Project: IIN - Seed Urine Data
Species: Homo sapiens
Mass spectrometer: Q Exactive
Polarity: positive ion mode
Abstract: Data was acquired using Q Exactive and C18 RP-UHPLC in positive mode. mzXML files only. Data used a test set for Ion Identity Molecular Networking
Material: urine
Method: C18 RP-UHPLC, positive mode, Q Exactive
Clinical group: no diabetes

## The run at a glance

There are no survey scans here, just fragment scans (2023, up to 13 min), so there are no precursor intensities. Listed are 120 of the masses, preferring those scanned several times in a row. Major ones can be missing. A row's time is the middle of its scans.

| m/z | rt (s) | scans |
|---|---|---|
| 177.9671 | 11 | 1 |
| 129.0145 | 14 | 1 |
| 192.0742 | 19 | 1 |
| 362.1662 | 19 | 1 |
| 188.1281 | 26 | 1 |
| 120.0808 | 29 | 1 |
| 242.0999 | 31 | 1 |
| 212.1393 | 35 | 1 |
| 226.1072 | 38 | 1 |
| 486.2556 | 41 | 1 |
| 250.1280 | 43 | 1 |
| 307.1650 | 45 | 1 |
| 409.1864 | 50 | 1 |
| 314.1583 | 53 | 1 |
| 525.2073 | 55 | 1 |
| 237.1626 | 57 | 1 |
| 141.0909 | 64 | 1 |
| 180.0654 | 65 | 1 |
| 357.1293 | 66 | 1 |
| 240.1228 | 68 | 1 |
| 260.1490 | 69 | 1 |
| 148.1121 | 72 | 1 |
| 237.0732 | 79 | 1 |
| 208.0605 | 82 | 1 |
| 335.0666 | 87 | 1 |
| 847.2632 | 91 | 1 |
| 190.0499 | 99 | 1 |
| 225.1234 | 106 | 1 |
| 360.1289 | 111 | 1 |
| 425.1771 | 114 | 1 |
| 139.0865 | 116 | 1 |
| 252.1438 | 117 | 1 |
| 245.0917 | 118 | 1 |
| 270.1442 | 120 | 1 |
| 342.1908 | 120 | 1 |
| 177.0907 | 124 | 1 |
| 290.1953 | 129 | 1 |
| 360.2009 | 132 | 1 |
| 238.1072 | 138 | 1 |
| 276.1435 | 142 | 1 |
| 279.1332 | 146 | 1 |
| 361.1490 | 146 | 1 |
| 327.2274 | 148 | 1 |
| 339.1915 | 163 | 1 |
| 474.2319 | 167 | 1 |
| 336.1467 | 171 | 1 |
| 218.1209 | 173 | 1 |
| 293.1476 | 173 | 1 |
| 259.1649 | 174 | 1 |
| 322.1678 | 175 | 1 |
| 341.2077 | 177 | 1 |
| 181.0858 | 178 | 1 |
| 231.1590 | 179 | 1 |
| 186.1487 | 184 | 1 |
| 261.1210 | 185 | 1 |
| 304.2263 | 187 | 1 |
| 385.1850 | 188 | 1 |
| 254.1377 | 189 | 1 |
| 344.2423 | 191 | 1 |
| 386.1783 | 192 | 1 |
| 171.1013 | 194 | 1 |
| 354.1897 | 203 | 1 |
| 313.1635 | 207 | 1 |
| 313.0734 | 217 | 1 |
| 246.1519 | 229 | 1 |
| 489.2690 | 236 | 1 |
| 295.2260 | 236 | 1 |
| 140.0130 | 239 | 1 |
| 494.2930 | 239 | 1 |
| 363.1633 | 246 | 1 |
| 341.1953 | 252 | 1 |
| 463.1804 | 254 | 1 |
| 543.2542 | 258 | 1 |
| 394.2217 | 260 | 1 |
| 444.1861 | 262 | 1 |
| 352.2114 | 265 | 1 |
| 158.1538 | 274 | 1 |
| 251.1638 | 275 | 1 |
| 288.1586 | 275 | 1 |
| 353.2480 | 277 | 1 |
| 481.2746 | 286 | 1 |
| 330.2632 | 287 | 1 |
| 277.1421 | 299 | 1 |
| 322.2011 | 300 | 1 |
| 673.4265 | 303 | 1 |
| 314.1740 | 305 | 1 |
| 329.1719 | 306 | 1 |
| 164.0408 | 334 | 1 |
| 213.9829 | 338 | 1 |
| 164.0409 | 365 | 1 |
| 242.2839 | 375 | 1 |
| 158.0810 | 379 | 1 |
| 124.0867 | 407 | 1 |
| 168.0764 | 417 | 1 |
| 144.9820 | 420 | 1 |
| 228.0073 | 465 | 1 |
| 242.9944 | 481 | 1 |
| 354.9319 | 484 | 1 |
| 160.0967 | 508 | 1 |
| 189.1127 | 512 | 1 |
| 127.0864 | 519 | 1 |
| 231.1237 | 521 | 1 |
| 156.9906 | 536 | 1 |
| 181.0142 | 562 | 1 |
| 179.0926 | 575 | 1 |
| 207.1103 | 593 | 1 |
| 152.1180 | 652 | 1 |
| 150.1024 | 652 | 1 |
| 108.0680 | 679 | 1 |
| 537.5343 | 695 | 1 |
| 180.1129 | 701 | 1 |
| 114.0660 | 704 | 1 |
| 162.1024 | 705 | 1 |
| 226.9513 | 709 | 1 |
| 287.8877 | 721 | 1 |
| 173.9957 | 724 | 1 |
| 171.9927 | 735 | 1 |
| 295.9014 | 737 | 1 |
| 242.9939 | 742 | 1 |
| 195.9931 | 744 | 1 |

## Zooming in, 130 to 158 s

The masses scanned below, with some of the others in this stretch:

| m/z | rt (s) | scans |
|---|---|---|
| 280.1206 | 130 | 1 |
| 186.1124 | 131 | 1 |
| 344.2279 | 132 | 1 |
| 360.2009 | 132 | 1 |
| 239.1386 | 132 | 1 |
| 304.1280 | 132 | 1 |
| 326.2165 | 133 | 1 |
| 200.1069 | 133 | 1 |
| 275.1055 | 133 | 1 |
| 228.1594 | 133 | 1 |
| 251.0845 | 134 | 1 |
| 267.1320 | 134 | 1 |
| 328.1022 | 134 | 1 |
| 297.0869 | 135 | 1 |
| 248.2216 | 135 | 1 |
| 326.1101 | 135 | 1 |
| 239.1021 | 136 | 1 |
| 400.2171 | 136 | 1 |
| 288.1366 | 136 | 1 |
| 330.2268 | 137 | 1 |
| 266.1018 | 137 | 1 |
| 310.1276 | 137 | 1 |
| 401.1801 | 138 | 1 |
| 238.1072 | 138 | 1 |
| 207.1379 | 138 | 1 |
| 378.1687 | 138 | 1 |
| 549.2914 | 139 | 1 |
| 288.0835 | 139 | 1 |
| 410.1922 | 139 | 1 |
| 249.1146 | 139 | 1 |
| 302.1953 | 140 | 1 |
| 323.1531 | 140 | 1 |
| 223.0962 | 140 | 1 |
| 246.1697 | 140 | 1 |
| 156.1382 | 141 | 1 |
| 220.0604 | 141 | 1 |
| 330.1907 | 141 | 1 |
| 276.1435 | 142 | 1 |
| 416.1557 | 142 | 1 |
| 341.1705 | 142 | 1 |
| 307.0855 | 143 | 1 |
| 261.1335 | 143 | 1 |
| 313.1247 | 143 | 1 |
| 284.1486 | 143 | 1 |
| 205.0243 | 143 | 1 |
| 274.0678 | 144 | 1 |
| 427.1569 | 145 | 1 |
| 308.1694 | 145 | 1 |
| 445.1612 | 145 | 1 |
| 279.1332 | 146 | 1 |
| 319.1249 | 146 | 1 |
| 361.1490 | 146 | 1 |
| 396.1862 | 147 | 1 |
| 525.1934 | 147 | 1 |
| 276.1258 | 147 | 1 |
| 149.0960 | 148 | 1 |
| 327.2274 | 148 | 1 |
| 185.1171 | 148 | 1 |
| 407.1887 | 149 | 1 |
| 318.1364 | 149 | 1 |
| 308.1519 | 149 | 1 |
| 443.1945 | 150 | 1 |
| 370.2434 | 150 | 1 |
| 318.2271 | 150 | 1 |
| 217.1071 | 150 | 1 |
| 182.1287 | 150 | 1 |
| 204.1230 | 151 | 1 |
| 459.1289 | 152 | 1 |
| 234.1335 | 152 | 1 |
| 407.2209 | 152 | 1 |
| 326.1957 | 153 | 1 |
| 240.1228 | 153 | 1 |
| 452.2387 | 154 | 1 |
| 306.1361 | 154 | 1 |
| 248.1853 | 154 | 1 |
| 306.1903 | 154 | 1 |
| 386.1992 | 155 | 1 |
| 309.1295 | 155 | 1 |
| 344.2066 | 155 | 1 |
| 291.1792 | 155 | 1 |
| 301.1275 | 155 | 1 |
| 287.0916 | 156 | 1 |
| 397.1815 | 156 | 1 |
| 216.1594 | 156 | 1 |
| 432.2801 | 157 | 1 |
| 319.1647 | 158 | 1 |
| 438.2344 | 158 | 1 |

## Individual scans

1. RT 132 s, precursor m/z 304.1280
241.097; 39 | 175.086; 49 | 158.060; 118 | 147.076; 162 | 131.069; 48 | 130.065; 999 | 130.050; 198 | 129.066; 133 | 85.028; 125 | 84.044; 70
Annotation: [M+H]+ of C15H17N3O4, probably indol-3-ylacetylglutamine, NC(=O)CCC(NC(=O)Cc1c[nH]c2ccccc12)C(=O)O.
Peak assignments:
- 84.044: C4H6NO+
- 85.028: C4H5O2+
- 129.066: C5H9N2O2+
- 130.050: C5H8NO3+
- 130.065: C9H8N+ indolylmethyl (quinolinium)
- 147.076: C5H11N2O3+
- 158.060: C10H8NO+
- 175.086: C10H11N2O+
Possible structures for C15H17N3O4 [M+H]+ (probability):
- indol-3-ylacetylglutamine, NC(=O)CCC(NC(=O)Cc1c[nH]c2ccccc12)C(=O)O: 0.72
- none of these: 0.28

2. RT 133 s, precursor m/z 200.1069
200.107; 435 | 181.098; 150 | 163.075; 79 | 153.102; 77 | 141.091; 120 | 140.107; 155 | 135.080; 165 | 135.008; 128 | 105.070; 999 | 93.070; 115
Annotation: Ion formula probably C13H14NO+.
Peak assignments:
- 93.070: C7H9+
- 105.070: C8H9+
- 135.080: C9H11O+
- 200.107: C13H14NO+ (precursor)

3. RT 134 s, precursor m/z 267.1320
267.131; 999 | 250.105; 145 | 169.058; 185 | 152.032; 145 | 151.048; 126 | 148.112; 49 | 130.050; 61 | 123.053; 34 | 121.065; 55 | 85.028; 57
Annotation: [M+Na]+ of C11H20N2O4; probably hexanoylglutamine, CCCCCC(=O)NC(CCC(N)=O)C(=O)O or a near isomer.
Peak assignments:
- 85.028: C4H5O2+
- 121.065: C8H9O+
- 123.053: C4H8N2NaO+
- 130.050: C5H8NO3+
- 148.112: C10H14N+
- 151.048: C5H8N2NaO2+
- 152.032: C5H7NNaO3+
- 169.058: C5H10N2NaO3+
- 250.105: C11H17NNaO4+
- 267.131: C11H20N2NaO4+ (precursor)
Possible structures for C11H20N2O4 [M+Na]+ (probability):
- hexanoylglutamine, CCCCCC(=O)NC(CCC(N)=O)C(=O)O: 0.35
- isocaproylglutamine, CC(C)CCC(=O)NC(CCC(N)=O)C(=O)O: 0.07
- none of these: 0.58

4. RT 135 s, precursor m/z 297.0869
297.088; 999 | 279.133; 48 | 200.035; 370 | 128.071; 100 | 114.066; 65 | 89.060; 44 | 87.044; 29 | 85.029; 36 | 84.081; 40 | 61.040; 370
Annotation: Ion C11H18N2NaO4S+, likely [M+Na]+ of C11H18N2O4S; structure open. Class: Carboxylic acids and derivatives. Another ion of the same compound would help confirm this.
Peak assignments:
- 84.081: C5H10N+
- 85.029: C4H5O2+
- 87.044: C4H7O2+
- 89.060: C4H9O2+
- 128.071: C6H10NO2+
- 200.035: C6H11NNaO3S+
- 297.088: C11H18N2NaO4S+ (precursor)

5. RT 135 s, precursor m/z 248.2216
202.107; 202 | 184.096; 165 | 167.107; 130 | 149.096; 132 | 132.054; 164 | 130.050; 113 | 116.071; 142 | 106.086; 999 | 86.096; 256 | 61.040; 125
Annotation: Ion formula probably C13H30NO3+.
Peak assignments:
- 86.096: C5H12N+
- 106.086: C4H12NO2+
- 116.071: C5H10NO2+

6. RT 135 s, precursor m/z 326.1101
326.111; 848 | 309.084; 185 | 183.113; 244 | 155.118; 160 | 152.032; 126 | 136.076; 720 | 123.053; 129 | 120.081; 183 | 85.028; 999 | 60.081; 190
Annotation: Elutes with scan 1, and together they fit one molecule, C15H17N3O4, as [M+H]+ there and [M+Na]+ here. That would make the ion C15H17N3NaO4+.
Peak assignments:
- 60.081: C3H10N+
- 85.028: C4H5O2+
- 120.081: C8H10N+
- 123.053: C4H8N2NaO+
- 136.076: C8H10NO+
- 152.032: C5H7NNaO3+
- 309.084: C15H14N2NaO4+
- 326.111: C15H17N3NaO4+ (precursor)
Possible structures for C15H17N3O4 [M+Na]+ (probability):
- indol-3-ylacetylglutamine, NC(=O)CCC(NC(=O)Cc1c[nH]c2ccccc12)C(=O)O: 0.35
- none of these: 0.65

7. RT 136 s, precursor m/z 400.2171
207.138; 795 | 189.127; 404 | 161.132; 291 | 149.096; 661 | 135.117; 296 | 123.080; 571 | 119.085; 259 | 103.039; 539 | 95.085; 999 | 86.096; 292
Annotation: Ion formula probably C16H34NO10+. A better scan would help confirm this.
Peak assignments:
- 95.085: C7H11+
- 103.039: C4H7O3+
- 119.085: C9H11+
- 123.080: C8H11O+
- 135.117: C10H15+
- 149.096: C10H13O+
- 161.132: C12H17+
- 189.127: C13H17O+
- 207.138: C13H19O2+

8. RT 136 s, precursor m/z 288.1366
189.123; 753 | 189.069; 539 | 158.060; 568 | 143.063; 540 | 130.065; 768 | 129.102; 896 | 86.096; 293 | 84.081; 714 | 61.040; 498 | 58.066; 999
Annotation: Small ions: 130.065 C9H8N+, 129.102 C6H13N2O+, 86.096 C5H12N+, 84.081 C5H10N+, 58.066 C3H8N+. Ranked ion formulas (unconfirmed): C12H22N3O3S+ 0.15.

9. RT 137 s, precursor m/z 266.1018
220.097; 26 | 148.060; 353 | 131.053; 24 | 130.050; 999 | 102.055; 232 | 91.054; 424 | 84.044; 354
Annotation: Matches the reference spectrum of N-Phenylacetylglutamic acid. Formula C13H15NO5, ion [M+H]+, structure O=C(O)CCC(NC(=O)Cc1ccccc1)C(=O)O.
Peak assignments:
- 84.044: C4H6NO+
- 91.054: C7H7+ benzyl/tropylium
- 102.055: C4H8NO2+
- 130.050: C5H8NO3+
- 148.060: C5H10NO4+
- 220.097: C12H14NO3+

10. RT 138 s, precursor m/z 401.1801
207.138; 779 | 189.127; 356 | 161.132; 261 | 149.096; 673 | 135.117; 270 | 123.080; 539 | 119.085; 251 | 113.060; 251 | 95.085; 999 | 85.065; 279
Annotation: Small ions: 161.132 C12H17+, 149.096 C10H13O+, 135.117 C10H15+, 119.085 C9H11+, 95.085 C7H11+, 85.065 C5H9O+.

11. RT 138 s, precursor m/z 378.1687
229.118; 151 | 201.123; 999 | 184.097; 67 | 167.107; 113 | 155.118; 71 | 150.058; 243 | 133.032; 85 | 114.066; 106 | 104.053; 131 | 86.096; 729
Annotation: [M+H]+ of C15H27N3O6S; a weak lead is Asp-Leu-Met, CSCCC(NC(=O)C(CC(C)C)NC(=O)C(N)CC(=O)O)C(=O)O or something close to it. Class: Polypeptides.
Peak assignments:
- 86.096: C5H12N+
- 104.053: C4H10NS+
- 114.066: C4H8N3O+
- 133.032: C5H9O2S+
- 150.058: C5H12NO2S+
- 155.118: C8H15N2O+
- 167.107: C10H15O2+
- 184.097: C9H14NO3+
- 201.123: C9H17N2O3+
- 229.118: C10H17N2O4+
Possible structures for C15H27N3O6S [M+H]+ (probability):
- Asp-Leu-Met, CSCCC(NC(=O)C(CC(C)C)NC(=O)C(N)CC(=O)O)C(=O)O: 0.18
- Asp-Ile-Met, CCC(C)C(NC(=O)C(N)CC(=O)O)C(=O)NC(CCSC)C(=O)O: 0.05
- none of these: 0.77

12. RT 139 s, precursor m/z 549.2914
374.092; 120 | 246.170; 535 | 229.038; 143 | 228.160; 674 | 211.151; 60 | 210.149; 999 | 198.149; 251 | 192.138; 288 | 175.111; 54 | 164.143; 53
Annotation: Small ions: 164.143 C11H18N+.

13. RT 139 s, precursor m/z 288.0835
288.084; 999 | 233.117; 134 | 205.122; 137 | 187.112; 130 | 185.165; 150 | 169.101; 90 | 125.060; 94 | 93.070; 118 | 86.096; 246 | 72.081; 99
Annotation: Elutes with scan 9, and together they fit one molecule, C13H15NO5, as [M+H]+ there and [M+Na]+ here. [M+Na]+ of C13H15NO5, probably N-Phenylacetylglutamic acid, O=C(O)CCC(NC(=O)Cc1ccccc1)C(=O)O.
Peak assignments:
- 72.081: C4H10N+
- 86.096: C5H12N+
- 93.070: C7H9+
- 125.060: C7H9O2+
- 288.084: C13H15NNaO5+ (precursor)
Possible structures for C13H15NO5 [M+Na]+ (probability):
- N-Phenylacetylglutamic acid, O=C(O)CCC(NC(=O)Cc1ccccc1)C(=O)O: 0.81
- none of these: 0.19

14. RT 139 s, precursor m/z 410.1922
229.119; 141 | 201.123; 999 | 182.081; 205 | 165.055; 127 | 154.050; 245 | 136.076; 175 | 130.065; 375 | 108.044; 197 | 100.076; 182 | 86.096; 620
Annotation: Small ions: 154.050 C7H8NO3+, 136.076 C8H10NO+, 130.065 C9H8N+, 108.044 C6H6NO+, 86.096 C5H12N+. Ranked ion formulas (unconfirmed): C19H28N3O7+ 0.37.

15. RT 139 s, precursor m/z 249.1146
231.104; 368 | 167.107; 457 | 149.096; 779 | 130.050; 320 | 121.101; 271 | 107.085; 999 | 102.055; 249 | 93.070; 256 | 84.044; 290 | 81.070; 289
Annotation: Precursor loses H2O to 231.104. Small ions: 121.101 C9H13+, 107.085 C8H11+, 93.070 C7H9+, 81.070 C6H9+.

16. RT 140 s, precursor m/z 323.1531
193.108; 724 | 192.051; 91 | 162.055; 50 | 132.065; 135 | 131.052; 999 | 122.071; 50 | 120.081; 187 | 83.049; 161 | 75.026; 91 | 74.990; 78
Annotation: Small ions: 122.071 C6H8N3+, 120.081 C8H10N+, 83.049 C5H7O+. Ranked ion formulas (unconfirmed): C15H23N4O2S+ 0.24.

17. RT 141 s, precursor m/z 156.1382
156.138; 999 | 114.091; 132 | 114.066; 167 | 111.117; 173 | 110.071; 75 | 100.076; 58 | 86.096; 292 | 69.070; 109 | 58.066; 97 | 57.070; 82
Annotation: Tentatively the lipid FA 9:1 amide (C9H17NO, [M+H]+).
Peak assignments:
- 57.070: C4H9+
- 58.066: C3H8N+
- 69.070: C5H9+
- 86.096: C5H12N+
- 100.076: C5H10NO+
- 111.117: C8H15+
- 114.091: C6H12NO+
- 156.138: C9H18NO+ (precursor)

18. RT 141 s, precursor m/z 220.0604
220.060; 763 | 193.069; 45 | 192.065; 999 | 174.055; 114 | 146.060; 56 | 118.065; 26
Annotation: Tentatively 4-hydroxy-8-methoxyquinoline-2-carboxylic acid, COc1cccc2c(O)cc(C(=O)O)nc12 (C11H9NO4, [M+H]+).
Peak assignments:
- 146.060: C9H8NO+
- 174.055: C10H8NO2+
- 192.065: C10H10NO3+
- 220.060: C11H10NO4+ (precursor)
Possible structures for C11H9NO4 [M+H]+ (probability):
- 4-hydroxy-8-methoxyquinoline-2-carboxylic acid, COc1cccc2c(O)cc(C(=O)O)nc12: 0.56
- none of these: 0.44

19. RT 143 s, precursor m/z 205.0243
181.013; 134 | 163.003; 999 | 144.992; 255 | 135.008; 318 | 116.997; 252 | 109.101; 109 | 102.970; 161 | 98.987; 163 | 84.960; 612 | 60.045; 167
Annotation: Probably not a sample metabolite as such: calcium adduct ion, CaC3H9N4O4+.

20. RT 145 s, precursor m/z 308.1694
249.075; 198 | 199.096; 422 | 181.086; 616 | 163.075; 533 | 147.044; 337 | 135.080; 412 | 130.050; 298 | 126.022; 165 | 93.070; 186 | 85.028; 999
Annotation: Ranked ion formulas (unconfirmed): C13H26NO7+ 0.64. Under C13H26NO7+: fragments: 199.096 C10H15O4+, 181.086 C10H13O3+, 163.075 C10H11O2+, 147.044 C9H7O2+, 135.080 C9H11O+, 93.070 C7H9+, 85.028 C4H5O2+.

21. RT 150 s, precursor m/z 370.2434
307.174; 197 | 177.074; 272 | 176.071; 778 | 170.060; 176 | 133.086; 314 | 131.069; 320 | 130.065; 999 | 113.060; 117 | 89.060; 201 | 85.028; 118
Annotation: Composition C16H36NO8+; not identified further. Another ion of the same compound would help confirm this.
Peak assignments:
- 85.028: C4H5O2+
- 89.060: C4H9O2+
- 113.060: C6H9O2+
- 130.065: C9H8N+
- 133.086: C6H13O3+
- 176.071: C10H10NO2+
- 307.174: C14H27O7+

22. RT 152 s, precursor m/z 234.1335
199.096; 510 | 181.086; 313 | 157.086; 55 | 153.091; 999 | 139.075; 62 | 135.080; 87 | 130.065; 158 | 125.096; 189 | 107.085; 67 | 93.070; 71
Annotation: Ion C10H20NO5+, likely [M+NH4]+ of C10H16O5; structure open.
Peak assignments:
- 93.070: C7H9+
- 107.085: C8H11+
- 125.096: C8H13O+
- 135.080: C9H11O+
- 139.075: C8H11O2+
- 153.091: C9H13O2+
- 157.086: C8H13O3+
- 181.086: C10H13O3+
- 199.096: C10H15O4+

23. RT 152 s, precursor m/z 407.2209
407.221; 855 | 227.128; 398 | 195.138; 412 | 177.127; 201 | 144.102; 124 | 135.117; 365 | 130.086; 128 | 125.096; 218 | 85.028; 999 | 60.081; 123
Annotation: Ion C18H35N2O6S+, likely [M+H]+ of C18H34N2O6S; structure open. A better scan would help confirm this.
Peak assignments:
- 60.081: C3H10N+
- 85.028: C4H5O2+
- 125.096: C8H13O+
- 130.086: C6H12NO2+
- 135.117: C10H15+
- 144.102: C7H14NO2+
- 177.127: C12H17O+
- 195.138: C12H19O2+
- 227.128: C12H19O4+
- 407.221: C18H35N2O6S+ (precursor)
Possible structures for C18H34N2O6S [M+H]+ (probability):
- CCCCCC(CC(=O)OC(CC(=O)[O-])C[N+](C)(C)C)SCC(N)C(=O)O (in silico): 0.15
- none of these: 0.85

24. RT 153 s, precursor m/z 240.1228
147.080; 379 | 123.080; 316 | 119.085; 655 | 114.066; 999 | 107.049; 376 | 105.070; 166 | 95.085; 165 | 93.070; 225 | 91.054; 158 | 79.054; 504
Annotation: Composition C12H18NO4+; not identified further. Class: Carboxylic acids and derivatives.
Peak assignments:
- 79.054: C6H7+
- 91.054: C7H7+
- 93.070: C7H9+
- 95.085: C7H11+
- 105.070: C8H9+
- 107.049: C7H7O+
- 119.085: C9H11+
- 123.080: C8H11O+
- 147.080: C10H11O+

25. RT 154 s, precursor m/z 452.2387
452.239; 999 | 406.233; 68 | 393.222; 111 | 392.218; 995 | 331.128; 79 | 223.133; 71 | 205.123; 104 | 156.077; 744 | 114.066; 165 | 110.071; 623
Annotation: Ion formula probably C22H34N3O7+.
Peak assignments:
- 110.071: C5H8N3+
- 114.066: C4H8N3O+
- 156.077: C6H10N3O2+
- 205.123: C13H17O2+
- 223.133: C13H19O3+
- 392.218: C20H30N3O5+
- 406.233: C21H32N3O5+
- 452.239: C22H34N3O7+ (precursor)

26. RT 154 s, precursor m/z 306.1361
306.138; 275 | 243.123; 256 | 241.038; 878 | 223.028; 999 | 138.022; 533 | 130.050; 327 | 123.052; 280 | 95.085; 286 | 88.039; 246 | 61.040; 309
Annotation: Ion formula probably C13H24NO5S+. A better scan would help confirm this.
Peak assignments:
- 88.039: C3H6NO2+
- 95.085: C7H11+
- 130.050: C5H8NO3+
- 138.022: C3H8NO3S+
- 243.123: C12H19O5+
- 306.138: C13H24NO5S+ (precursor)

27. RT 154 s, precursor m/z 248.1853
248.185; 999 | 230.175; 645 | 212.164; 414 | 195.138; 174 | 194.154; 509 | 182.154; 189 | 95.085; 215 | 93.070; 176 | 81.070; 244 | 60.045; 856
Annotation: Tentatively the lipid SPB 12:1;O4 (C12H25NO4, [M+H]+).
Peak assignments:
- 60.045: C2H6NO+
- 81.070: C6H9+
- 93.070: C7H9+
- 95.085: C7H11+
- 182.154: C11H20NO+
- 194.154: C12H20NO+
- 195.138: C12H19O2+
- 212.164: C12H22NO2+
- 230.175: C12H24NO3+
- 248.185: C12H26NO4+ (precursor)

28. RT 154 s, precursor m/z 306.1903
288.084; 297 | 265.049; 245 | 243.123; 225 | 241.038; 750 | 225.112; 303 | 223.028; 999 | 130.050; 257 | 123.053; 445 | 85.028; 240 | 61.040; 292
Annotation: Ion formula probably C14H28NO6+. Another ion of the same compound would help confirm this.
Peak assignments:
- 85.028: C4H5O2+
- 130.050: C5H8NO3+
- 225.112: C12H17O4+
- 243.123: C12H19O5+

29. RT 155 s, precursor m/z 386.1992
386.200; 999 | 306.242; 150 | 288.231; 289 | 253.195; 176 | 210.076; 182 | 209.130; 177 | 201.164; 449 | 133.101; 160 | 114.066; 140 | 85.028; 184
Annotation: Precursor loses SO3 to 306.242. Small ions: 133.101 C10H13+, 114.066 C4H8N3O+, 85.028 C4H5O2+.

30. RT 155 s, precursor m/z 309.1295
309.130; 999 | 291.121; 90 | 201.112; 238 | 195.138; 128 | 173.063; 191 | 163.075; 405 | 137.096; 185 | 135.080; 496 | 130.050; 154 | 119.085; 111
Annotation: Ion formula probably C14H22NaO6+. Another ion of the same compound would help confirm this.
Peak assignments:
- 119.085: C9H11+
- 135.080: C9H11O+
- 137.096: C9H13O+
- 163.075: C10H11O2+
- 195.138: C12H19O2+
- 201.112: C10H17O4+
- 291.121: C14H20NaO5+
- 309.130: C14H22NaO6+ (precursor)

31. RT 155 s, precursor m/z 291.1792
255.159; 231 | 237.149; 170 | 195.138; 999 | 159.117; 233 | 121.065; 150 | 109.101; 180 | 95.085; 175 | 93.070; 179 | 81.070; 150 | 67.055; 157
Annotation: Ion C14H27O6+, likely [M+H]+ of C14H26O6; structure open.
Peak assignments:
- 67.055: C5H7+
- 81.070: C6H9+
- 93.070: C7H9+
- 95.085: C7H11+
- 109.101: C8H13+
- 121.065: C8H9O+
- 159.117: C12H15+
- 195.138: C12H19O2+
- 237.149: C14H21O3+
- 255.159: C14H23O4+

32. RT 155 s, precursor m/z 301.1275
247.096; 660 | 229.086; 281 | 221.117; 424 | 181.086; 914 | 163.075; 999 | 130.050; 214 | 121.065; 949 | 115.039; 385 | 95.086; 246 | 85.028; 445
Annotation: Probably not a sample metabolite as such: calcium adduct ion, CaC8H25N2O7+.

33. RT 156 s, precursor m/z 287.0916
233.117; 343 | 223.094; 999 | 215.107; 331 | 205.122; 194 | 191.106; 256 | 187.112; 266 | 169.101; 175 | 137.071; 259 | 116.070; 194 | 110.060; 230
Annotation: Ion formula probably C16H15O5+. Another ion of the same compound would help confirm this. Some main peaks are unassigned, so the spectrum may be mixed.

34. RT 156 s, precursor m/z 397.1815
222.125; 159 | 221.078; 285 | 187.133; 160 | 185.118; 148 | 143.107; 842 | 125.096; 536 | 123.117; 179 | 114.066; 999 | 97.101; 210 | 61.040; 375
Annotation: Small ions: 143.107 C8H15O2+, 123.117 C9H15+, 114.066 C4H8N3O+, 97.101 C7H13+.

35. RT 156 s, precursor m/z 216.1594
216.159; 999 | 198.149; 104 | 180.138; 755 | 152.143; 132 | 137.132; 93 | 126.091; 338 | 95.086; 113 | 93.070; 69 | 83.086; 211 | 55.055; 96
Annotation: Composition C11H22NO3+; not identified further.
Peak assignments:
- 55.055: C4H7+
- 83.086: C6H11+
- 93.070: C7H9+
- 95.086: C7H11+
- 126.091: C7H12NO+
- 137.132: C10H17+
- 152.143: C10H18N+
- 180.138: C11H18NO+
- 198.149: C11H20NO2+
- 216.159: C11H22NO3+ (precursor)

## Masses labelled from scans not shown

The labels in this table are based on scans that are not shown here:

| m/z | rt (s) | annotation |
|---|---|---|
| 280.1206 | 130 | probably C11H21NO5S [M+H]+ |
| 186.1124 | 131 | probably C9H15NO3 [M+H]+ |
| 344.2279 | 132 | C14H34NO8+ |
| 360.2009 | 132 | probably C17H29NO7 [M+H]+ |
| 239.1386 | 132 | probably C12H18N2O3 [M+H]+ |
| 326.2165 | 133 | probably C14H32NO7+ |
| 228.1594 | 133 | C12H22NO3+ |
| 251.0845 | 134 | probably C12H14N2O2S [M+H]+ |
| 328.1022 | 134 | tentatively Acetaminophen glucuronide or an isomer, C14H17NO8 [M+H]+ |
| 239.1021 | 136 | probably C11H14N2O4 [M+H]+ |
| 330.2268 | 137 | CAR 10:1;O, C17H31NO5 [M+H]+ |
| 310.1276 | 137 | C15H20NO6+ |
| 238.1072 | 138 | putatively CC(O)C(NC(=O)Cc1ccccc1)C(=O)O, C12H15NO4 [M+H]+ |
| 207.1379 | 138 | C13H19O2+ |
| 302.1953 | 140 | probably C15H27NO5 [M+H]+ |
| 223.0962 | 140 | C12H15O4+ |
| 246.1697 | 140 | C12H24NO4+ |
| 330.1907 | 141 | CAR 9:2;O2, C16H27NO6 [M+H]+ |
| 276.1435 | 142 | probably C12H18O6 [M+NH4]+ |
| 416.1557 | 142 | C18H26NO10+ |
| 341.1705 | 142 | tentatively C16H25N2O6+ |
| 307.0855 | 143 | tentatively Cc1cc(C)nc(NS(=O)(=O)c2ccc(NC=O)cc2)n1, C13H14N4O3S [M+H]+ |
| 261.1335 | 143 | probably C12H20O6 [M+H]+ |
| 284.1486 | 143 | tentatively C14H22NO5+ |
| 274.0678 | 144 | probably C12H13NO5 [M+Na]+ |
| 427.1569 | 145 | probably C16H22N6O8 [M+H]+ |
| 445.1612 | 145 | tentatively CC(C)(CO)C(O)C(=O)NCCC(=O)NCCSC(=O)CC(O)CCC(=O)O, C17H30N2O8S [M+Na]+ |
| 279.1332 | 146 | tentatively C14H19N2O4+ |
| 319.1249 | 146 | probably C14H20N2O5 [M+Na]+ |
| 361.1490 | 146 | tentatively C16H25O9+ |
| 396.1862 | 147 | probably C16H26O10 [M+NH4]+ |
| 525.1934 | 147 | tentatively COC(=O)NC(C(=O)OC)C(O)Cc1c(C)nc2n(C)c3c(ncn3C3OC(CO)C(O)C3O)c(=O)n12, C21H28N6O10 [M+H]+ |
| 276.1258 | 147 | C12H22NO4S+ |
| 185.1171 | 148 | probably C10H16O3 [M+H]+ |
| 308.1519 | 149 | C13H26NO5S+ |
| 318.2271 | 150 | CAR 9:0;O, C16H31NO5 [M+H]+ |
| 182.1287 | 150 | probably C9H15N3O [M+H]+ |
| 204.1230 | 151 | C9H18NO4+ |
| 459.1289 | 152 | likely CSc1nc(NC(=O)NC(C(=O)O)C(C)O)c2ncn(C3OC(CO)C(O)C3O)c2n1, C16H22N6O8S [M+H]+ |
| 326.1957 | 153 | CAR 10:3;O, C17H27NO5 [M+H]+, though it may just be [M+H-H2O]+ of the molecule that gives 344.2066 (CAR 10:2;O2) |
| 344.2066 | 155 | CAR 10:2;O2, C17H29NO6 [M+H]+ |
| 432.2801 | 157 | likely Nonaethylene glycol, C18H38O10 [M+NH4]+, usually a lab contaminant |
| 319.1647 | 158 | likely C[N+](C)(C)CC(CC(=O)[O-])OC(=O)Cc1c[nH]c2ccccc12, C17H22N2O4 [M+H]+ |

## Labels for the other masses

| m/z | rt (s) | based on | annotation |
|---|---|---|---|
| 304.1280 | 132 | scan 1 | likely indol-3-ylacetylglutamine, C15H17N3O4 [M+H]+ |
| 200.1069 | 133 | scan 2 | tentatively C13H14NO+ |
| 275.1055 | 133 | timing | probably [M+H]+ of the molecule that gives 297.0869 (C11H18N2O4S) |
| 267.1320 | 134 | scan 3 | likely hexanoylglutamine or an isomer, C11H20N2O4 [M+Na]+ |
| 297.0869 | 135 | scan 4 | probably C11H18N2O4S [M+Na]+ |
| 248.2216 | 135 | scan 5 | tentatively C13H30NO3+ |
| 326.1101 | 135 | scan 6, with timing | probably [M+Na]+ of the molecule that gives 304.1280 (likely indol-3-ylacetylglutamine) |
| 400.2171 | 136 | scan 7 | tentatively C16H34NO10+ |
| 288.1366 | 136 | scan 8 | not assigned |
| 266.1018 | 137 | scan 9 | putatively N-Phenylacetylglutamic acid, C13H15NO5 [M+H]+ |
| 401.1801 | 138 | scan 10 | not assigned |
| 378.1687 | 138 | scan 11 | tentatively Asp-Leu-Met or an isomer, C15H27N3O6S [M+H]+ |
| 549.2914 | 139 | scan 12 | not assigned |
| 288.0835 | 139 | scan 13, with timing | probably [M+Na]+ of the molecule that gives 266.1018 (putatively N-Phenylacetylglutamic acid) |
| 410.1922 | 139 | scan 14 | not assigned |
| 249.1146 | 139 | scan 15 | not assigned |
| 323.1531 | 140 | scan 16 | not assigned |
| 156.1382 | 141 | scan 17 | tentatively FA 9:1 amide, C9H17NO [M+H]+ |
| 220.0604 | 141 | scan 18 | tentatively 4-hydroxy-8-methoxyquinoline-2-carboxylic acid, C11H9NO4 [M+H]+ |
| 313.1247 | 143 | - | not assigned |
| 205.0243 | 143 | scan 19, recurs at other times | probably a calcium adduct ion (perhaps background, or a peak's tail) |
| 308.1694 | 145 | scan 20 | not assigned |
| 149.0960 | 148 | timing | probably [M+H-2H2O]+ of the molecule that gives 185.1171 (C10H16O3) |
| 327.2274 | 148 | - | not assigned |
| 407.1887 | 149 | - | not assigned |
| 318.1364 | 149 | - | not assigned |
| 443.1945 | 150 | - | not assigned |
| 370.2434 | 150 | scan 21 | probably C16H36NO8+ |
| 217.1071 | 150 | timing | probably [M+H]+ of the molecule that gives 234.1335 (C10H16O5) |
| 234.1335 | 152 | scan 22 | probably C10H16O5 [M+NH4]+ |
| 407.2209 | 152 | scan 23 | probably C18H34N2O6S [M+H]+ |
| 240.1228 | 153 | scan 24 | C12H18NO4+ |
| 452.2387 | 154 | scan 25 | tentatively C22H34N3O7+ |
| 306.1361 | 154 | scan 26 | tentatively C13H24NO5S+ |
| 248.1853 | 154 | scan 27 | tentatively SPB 12:1;O4, C12H25NO4 [M+H]+ |
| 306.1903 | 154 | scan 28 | tentatively C14H28NO6+ |
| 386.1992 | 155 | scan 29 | not assigned |
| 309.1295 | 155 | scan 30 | tentatively C14H22NaO6+ |
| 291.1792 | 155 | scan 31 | probably C14H26O6 [M+H]+ |
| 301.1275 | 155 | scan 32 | probably a calcium adduct ion |
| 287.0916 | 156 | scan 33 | tentatively C16H15O5+ (the spectrum may be mixed) |
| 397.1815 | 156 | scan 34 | not assigned |
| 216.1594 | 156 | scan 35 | C11H22NO3+ |
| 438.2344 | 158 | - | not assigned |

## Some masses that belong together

- At 132 s, 2 masses probably come from one molecule, likely indol-3-ylacetylglutamine (C15H17N3O4): 304.1280 [M+H]+ and 326.1101 [M+Na]+.
- At 135 s, 2 masses probably come from one molecule, C11H18N2O4S: 297.0869 [M+Na]+ and 275.1055 [M+H]+.
- At 137 s, 2 masses probably come from one molecule, putatively N-Phenylacetylglutamic acid (C13H15NO5): 266.1018 [M+H]+ and 288.0835 [M+Na]+.
- At 148 s, 2 masses probably come from one molecule, C10H16O3: 185.1171 [M+H]+ and 149.0960 [M+H-2H2O]+.
- At 152 s, 2 masses probably come from one molecule, C10H16O5: 234.1335 [M+NH4]+ and 217.1071 [M+H]+.